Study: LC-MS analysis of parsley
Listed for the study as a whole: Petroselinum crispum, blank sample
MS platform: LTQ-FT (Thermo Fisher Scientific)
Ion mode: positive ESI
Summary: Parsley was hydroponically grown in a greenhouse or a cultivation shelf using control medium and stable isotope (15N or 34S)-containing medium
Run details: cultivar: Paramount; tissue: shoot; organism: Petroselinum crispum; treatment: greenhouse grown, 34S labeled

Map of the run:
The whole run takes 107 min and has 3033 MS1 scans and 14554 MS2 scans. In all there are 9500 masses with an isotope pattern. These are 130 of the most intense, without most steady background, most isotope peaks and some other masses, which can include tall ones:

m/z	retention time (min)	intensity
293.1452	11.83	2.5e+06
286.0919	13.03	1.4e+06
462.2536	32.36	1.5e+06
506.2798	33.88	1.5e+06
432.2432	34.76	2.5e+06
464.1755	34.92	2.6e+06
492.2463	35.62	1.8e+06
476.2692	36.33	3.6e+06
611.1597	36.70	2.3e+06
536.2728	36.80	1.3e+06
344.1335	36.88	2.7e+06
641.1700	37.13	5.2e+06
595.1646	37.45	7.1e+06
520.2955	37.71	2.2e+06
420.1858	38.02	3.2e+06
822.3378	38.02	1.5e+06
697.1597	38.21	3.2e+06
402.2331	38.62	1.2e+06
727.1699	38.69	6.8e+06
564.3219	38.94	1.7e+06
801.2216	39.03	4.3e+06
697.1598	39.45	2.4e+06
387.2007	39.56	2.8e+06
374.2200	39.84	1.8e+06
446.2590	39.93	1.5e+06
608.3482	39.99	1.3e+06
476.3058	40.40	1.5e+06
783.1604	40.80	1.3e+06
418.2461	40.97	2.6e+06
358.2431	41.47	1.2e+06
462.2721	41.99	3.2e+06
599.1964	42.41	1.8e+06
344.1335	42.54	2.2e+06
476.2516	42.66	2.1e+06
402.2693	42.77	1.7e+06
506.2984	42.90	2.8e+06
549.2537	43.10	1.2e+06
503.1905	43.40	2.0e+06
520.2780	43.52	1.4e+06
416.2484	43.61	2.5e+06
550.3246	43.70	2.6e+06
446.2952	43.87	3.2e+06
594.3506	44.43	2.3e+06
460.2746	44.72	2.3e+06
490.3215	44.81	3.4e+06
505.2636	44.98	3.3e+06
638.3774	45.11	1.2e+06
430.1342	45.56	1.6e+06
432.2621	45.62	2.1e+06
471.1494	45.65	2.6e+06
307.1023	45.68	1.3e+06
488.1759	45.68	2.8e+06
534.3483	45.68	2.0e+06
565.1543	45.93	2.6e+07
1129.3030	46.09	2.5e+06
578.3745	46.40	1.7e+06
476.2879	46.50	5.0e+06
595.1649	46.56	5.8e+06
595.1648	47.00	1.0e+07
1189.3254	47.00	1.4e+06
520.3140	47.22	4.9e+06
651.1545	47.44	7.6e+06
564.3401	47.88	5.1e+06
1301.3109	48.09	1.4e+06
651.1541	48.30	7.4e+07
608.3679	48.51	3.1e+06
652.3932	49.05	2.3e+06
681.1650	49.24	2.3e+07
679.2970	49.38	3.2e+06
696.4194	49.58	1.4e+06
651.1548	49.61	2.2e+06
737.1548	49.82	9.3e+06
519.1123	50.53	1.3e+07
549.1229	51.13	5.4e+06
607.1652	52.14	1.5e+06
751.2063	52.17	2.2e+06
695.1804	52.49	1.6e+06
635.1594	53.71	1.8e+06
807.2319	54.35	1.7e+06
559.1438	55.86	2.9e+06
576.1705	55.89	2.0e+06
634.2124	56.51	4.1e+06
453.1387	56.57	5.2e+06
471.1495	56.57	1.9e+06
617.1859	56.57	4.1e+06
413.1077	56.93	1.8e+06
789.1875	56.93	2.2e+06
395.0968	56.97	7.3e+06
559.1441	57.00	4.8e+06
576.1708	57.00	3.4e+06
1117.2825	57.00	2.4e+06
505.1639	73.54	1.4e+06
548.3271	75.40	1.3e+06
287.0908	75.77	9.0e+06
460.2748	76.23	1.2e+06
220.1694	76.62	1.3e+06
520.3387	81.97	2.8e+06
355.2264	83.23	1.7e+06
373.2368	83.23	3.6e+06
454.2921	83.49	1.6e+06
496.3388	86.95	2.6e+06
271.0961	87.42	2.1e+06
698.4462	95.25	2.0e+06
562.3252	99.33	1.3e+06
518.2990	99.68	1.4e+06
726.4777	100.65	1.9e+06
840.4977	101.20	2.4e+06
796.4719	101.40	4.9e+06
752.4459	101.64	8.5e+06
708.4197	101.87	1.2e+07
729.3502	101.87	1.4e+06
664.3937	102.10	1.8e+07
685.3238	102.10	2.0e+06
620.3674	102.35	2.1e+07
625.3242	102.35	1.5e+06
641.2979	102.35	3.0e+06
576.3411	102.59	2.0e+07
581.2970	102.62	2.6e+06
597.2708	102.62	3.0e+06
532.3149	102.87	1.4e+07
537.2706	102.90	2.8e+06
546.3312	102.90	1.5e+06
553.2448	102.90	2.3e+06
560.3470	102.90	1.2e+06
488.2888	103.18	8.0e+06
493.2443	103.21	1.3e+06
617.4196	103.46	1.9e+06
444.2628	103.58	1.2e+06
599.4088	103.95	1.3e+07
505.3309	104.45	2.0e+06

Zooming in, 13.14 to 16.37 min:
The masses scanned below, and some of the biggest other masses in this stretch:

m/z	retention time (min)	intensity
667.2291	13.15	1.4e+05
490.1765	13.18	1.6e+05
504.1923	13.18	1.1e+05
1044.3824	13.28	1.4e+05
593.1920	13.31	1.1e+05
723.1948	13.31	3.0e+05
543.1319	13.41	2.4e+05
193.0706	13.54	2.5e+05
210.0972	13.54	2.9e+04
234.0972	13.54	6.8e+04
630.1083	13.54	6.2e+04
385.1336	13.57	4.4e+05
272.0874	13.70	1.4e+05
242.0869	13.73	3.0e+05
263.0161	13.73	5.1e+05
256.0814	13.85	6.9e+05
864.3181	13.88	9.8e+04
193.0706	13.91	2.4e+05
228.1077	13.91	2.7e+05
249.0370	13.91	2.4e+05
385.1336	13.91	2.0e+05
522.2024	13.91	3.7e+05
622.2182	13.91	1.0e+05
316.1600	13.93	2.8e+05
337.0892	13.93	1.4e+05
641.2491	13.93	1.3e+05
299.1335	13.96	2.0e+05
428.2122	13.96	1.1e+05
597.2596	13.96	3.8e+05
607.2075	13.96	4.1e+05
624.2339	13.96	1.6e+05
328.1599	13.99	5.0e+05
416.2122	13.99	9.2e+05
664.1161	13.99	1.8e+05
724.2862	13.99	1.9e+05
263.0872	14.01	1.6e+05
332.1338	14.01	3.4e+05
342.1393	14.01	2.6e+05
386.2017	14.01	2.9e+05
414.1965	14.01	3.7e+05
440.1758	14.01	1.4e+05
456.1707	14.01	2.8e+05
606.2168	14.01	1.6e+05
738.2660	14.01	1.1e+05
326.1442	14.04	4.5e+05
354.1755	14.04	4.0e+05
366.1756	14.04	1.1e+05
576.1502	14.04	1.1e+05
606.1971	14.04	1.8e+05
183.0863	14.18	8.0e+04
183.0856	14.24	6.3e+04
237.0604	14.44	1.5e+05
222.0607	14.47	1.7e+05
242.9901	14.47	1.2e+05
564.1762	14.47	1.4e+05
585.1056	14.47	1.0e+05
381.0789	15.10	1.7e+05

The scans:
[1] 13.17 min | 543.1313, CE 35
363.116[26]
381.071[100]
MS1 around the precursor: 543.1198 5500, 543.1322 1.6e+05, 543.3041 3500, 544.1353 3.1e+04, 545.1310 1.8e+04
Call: Composition C18H32KO16+; not identified further. This ion alone may not settle the call. Some main peaks are unassigned, so the spectrum may be mixed.

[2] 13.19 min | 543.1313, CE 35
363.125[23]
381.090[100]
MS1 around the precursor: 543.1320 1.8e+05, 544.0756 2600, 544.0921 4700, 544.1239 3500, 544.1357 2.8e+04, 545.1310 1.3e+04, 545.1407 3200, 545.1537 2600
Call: Ion formula probably C18H32KO16+. This ion alone may not settle the call.

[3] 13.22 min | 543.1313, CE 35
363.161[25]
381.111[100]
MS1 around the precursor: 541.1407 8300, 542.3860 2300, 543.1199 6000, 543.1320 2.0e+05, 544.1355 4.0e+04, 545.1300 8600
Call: Composition C18H32KO16+; not identified further. This ion alone may not settle the call. Some main peaks are unassigned, so the spectrum may be mixed.

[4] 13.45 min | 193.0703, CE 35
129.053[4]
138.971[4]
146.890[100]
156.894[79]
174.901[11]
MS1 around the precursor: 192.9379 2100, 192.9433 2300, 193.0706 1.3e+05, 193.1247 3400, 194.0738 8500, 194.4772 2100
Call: Ion formula probably C7H13O6+. A better scan would help confirm this. Some main peaks are unassigned, so the spectrum may be mixed.

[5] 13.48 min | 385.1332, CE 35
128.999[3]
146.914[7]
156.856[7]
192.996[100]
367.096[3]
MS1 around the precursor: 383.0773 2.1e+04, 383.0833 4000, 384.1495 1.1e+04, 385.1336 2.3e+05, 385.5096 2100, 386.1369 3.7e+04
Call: Ion formula probably C14H25O12+. This ion alone may not settle the call.

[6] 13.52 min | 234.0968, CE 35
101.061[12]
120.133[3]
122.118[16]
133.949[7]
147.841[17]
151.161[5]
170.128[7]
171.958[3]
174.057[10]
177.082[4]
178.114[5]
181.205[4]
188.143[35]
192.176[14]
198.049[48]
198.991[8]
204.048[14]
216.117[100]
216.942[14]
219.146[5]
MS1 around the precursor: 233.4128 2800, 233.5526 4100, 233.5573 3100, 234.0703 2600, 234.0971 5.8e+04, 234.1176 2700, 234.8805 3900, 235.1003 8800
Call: Ion formula probably C9H16NO6+. This ion alone may not settle the call. Some main peaks are unassigned, so the spectrum may be mixed.

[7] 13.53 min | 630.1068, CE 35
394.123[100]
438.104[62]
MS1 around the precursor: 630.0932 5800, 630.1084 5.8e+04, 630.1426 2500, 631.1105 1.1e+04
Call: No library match. Candidate ion formulas, none certain: C21H29NO19P+, score 0.34.

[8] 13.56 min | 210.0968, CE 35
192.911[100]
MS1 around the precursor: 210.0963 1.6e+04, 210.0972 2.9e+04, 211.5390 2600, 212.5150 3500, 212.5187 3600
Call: Ion formula probably C7H16NO6+. This ion alone may not settle the call. Some main peaks are unassigned, so the spectrum may be mixed.

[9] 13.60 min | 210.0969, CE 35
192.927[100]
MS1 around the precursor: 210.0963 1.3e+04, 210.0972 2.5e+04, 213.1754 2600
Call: Ion formula probably C7H16NO6+. This ion alone may not settle the call. Some main peaks are unassigned, so the spectrum may be mixed.

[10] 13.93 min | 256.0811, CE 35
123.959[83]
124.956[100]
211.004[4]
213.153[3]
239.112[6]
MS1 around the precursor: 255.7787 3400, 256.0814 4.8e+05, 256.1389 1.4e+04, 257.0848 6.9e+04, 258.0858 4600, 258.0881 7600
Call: Ion formula probably C11H14NO6+. A better scan would help confirm this. Some main peaks are unassigned, so the spectrum may be mixed.

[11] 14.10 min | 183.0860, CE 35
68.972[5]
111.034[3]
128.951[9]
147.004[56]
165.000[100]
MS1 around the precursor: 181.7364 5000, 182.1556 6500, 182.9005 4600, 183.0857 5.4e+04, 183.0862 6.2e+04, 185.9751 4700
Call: Composition C6H15O6+; not identified further. A better scan would help confirm this. Some main peaks are unassigned, so the spectrum may be mixed. The spectrum may be mixed.

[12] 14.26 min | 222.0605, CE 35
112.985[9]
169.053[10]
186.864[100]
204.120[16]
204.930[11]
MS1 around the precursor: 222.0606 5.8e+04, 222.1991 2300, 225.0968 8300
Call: Ion formula probably C7H12NO7+. A better scan would help confirm this. Some main peaks are unassigned, so the spectrum may be mixed.

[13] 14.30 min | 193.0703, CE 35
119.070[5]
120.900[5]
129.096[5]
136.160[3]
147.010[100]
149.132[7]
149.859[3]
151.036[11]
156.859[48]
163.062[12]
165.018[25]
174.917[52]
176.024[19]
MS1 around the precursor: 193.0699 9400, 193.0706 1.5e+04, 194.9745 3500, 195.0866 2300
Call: Ion formula probably C7H13O6+. A better scan would help confirm this. Some main peaks are unassigned, so the spectrum may be mixed.

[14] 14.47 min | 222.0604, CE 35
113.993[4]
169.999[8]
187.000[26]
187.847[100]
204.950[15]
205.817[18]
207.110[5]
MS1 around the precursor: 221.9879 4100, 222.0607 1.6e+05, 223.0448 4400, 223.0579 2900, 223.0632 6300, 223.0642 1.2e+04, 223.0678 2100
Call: Ion formula probably C7H12NO7+. A better scan would help confirm this. Some main peaks are unassigned, so the spectrum may be mixed.

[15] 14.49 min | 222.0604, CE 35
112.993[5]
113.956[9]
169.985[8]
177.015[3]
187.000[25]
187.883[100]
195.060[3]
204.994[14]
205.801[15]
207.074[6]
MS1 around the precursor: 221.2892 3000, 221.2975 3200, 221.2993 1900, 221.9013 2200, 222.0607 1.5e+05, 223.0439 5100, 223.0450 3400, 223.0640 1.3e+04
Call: Ion formula probably C7H12NO7+. A better scan would help confirm this. Some main peaks are unassigned, so the spectrum may be mixed.

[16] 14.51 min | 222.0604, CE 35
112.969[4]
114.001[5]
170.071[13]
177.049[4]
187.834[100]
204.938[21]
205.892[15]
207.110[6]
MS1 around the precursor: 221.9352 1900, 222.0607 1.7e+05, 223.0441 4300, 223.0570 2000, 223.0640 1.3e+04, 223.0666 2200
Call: Ion formula probably C7H12NO7+. A better scan would help confirm this. Some main peaks are unassigned, so the spectrum may be mixed.

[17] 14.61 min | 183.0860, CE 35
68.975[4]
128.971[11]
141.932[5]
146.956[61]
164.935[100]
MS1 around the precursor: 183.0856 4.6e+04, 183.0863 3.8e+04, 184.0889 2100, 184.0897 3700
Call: Composition C6H15O6+; not identified further. A better scan would help confirm this. Some main peaks are unassigned, so the spectrum may be mixed.

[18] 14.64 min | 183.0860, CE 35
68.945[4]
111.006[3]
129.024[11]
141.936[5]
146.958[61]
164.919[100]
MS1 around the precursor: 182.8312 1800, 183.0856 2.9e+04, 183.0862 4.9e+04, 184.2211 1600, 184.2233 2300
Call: Composition C6H15O6+; not identified further. A better scan would help confirm this. Some main peaks are unassigned, so the spectrum may be mixed.

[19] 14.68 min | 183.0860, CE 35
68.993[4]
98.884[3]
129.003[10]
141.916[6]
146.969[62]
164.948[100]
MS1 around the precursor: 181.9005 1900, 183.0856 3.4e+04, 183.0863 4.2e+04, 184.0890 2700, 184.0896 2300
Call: Ion formula probably C6H15O6+. Some main peaks are unassigned, so the spectrum may be mixed.

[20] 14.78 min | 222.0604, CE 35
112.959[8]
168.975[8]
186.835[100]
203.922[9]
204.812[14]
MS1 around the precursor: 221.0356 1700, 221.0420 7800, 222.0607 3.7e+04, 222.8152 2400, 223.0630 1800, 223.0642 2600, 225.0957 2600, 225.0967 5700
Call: Ion formula probably C7H12NO7+. A better scan would help confirm this. Some main peaks are unassigned, so the spectrum may be mixed.

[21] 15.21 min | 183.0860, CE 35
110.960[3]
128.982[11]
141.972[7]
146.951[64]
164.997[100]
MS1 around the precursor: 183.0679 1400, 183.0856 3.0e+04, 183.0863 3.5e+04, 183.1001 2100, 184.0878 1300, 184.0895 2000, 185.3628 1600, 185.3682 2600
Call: Ion formula probably C6H15O6+. A better scan would help confirm this. Some main peaks are unassigned, so the spectrum may be mixed. The spectrum may be mixed.

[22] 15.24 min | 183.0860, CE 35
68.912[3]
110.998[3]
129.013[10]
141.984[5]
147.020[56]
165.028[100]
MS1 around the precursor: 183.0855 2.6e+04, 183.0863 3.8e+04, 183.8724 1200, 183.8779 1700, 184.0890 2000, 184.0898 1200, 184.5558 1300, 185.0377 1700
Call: Ion formula probably C6H15O6+. A better scan would help confirm this. Some main peaks are unassigned, so the spectrum may be mixed.

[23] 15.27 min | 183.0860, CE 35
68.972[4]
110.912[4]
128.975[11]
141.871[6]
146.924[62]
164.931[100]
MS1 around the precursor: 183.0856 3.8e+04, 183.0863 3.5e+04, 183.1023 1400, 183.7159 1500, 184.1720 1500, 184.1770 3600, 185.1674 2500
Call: Ion formula probably C6H15O6+. A better scan would help confirm this. Some main peaks are unassigned, so the spectrum may be mixed. The spectrum may be mixed.

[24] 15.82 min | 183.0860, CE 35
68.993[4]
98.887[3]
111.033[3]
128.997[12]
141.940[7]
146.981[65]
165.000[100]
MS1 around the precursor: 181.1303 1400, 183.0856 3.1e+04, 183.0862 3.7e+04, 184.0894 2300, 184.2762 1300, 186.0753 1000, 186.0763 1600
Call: Ion formula probably C6H15O6+. Some main peaks are unassigned, so the spectrum may be mixed.

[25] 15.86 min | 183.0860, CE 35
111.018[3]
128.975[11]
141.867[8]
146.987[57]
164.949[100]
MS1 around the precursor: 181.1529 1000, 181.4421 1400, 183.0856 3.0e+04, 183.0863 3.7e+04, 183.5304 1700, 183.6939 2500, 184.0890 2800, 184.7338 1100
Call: Likely inorganic or metal-containing ion. A better scan would help confirm this. The spectrum may be mixed.

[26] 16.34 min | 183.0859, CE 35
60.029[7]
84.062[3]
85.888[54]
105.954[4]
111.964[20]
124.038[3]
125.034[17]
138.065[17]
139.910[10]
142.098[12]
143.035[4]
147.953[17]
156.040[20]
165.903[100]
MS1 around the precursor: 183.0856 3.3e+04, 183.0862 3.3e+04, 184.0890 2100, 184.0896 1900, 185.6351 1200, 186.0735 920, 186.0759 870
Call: Composition C6H15O6+; not identified further. A better scan would help confirm this. Some main peaks are unassigned, so the spectrum may be mixed. The spectrum may be mixed.

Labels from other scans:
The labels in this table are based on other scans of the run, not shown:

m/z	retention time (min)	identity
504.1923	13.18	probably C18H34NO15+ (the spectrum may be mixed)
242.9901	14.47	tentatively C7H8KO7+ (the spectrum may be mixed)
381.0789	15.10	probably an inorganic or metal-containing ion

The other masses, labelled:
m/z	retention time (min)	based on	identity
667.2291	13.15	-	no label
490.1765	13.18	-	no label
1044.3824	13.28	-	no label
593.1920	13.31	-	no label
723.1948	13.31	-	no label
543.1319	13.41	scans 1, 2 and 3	probably C18H32KO16+ (the spectrum may be mixed)
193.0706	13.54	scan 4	tentatively C7H13O6+ (the spectrum may be mixed)
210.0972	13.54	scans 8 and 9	tentatively C7H16NO6+ (the spectrum may be mixed)
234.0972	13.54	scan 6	tentatively C9H16NO6+ (the spectrum may be mixed)
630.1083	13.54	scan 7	no label
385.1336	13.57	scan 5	tentatively C14H25O12+
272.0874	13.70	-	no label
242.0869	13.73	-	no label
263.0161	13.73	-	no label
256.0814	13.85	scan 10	tentatively C11H14NO6+ (the spectrum may be mixed)
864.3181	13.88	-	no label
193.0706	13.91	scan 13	tentatively C7H13O6+ (the spectrum may be mixed)
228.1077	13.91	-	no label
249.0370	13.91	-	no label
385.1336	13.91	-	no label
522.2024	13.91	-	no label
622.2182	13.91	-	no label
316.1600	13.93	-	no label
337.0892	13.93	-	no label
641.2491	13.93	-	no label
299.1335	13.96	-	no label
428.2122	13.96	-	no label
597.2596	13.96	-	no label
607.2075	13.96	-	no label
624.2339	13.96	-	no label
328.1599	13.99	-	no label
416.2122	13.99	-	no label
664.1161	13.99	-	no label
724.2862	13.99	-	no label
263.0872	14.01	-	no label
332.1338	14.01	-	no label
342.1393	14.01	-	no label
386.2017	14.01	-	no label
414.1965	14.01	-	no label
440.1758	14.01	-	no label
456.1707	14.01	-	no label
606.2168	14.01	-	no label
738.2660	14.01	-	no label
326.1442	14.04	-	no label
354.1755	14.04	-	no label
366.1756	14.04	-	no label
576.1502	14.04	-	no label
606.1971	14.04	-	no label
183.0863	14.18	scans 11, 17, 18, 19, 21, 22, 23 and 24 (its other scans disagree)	probably C6H15O6+ (the spectrum may be mixed)
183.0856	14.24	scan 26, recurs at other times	probably C6H15O6+ (the spectrum may be mixed) (perhaps background, or a peak's tail)
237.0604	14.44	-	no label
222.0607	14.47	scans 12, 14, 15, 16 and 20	tentatively C7H12NO7+ (the spectrum may be mixed)
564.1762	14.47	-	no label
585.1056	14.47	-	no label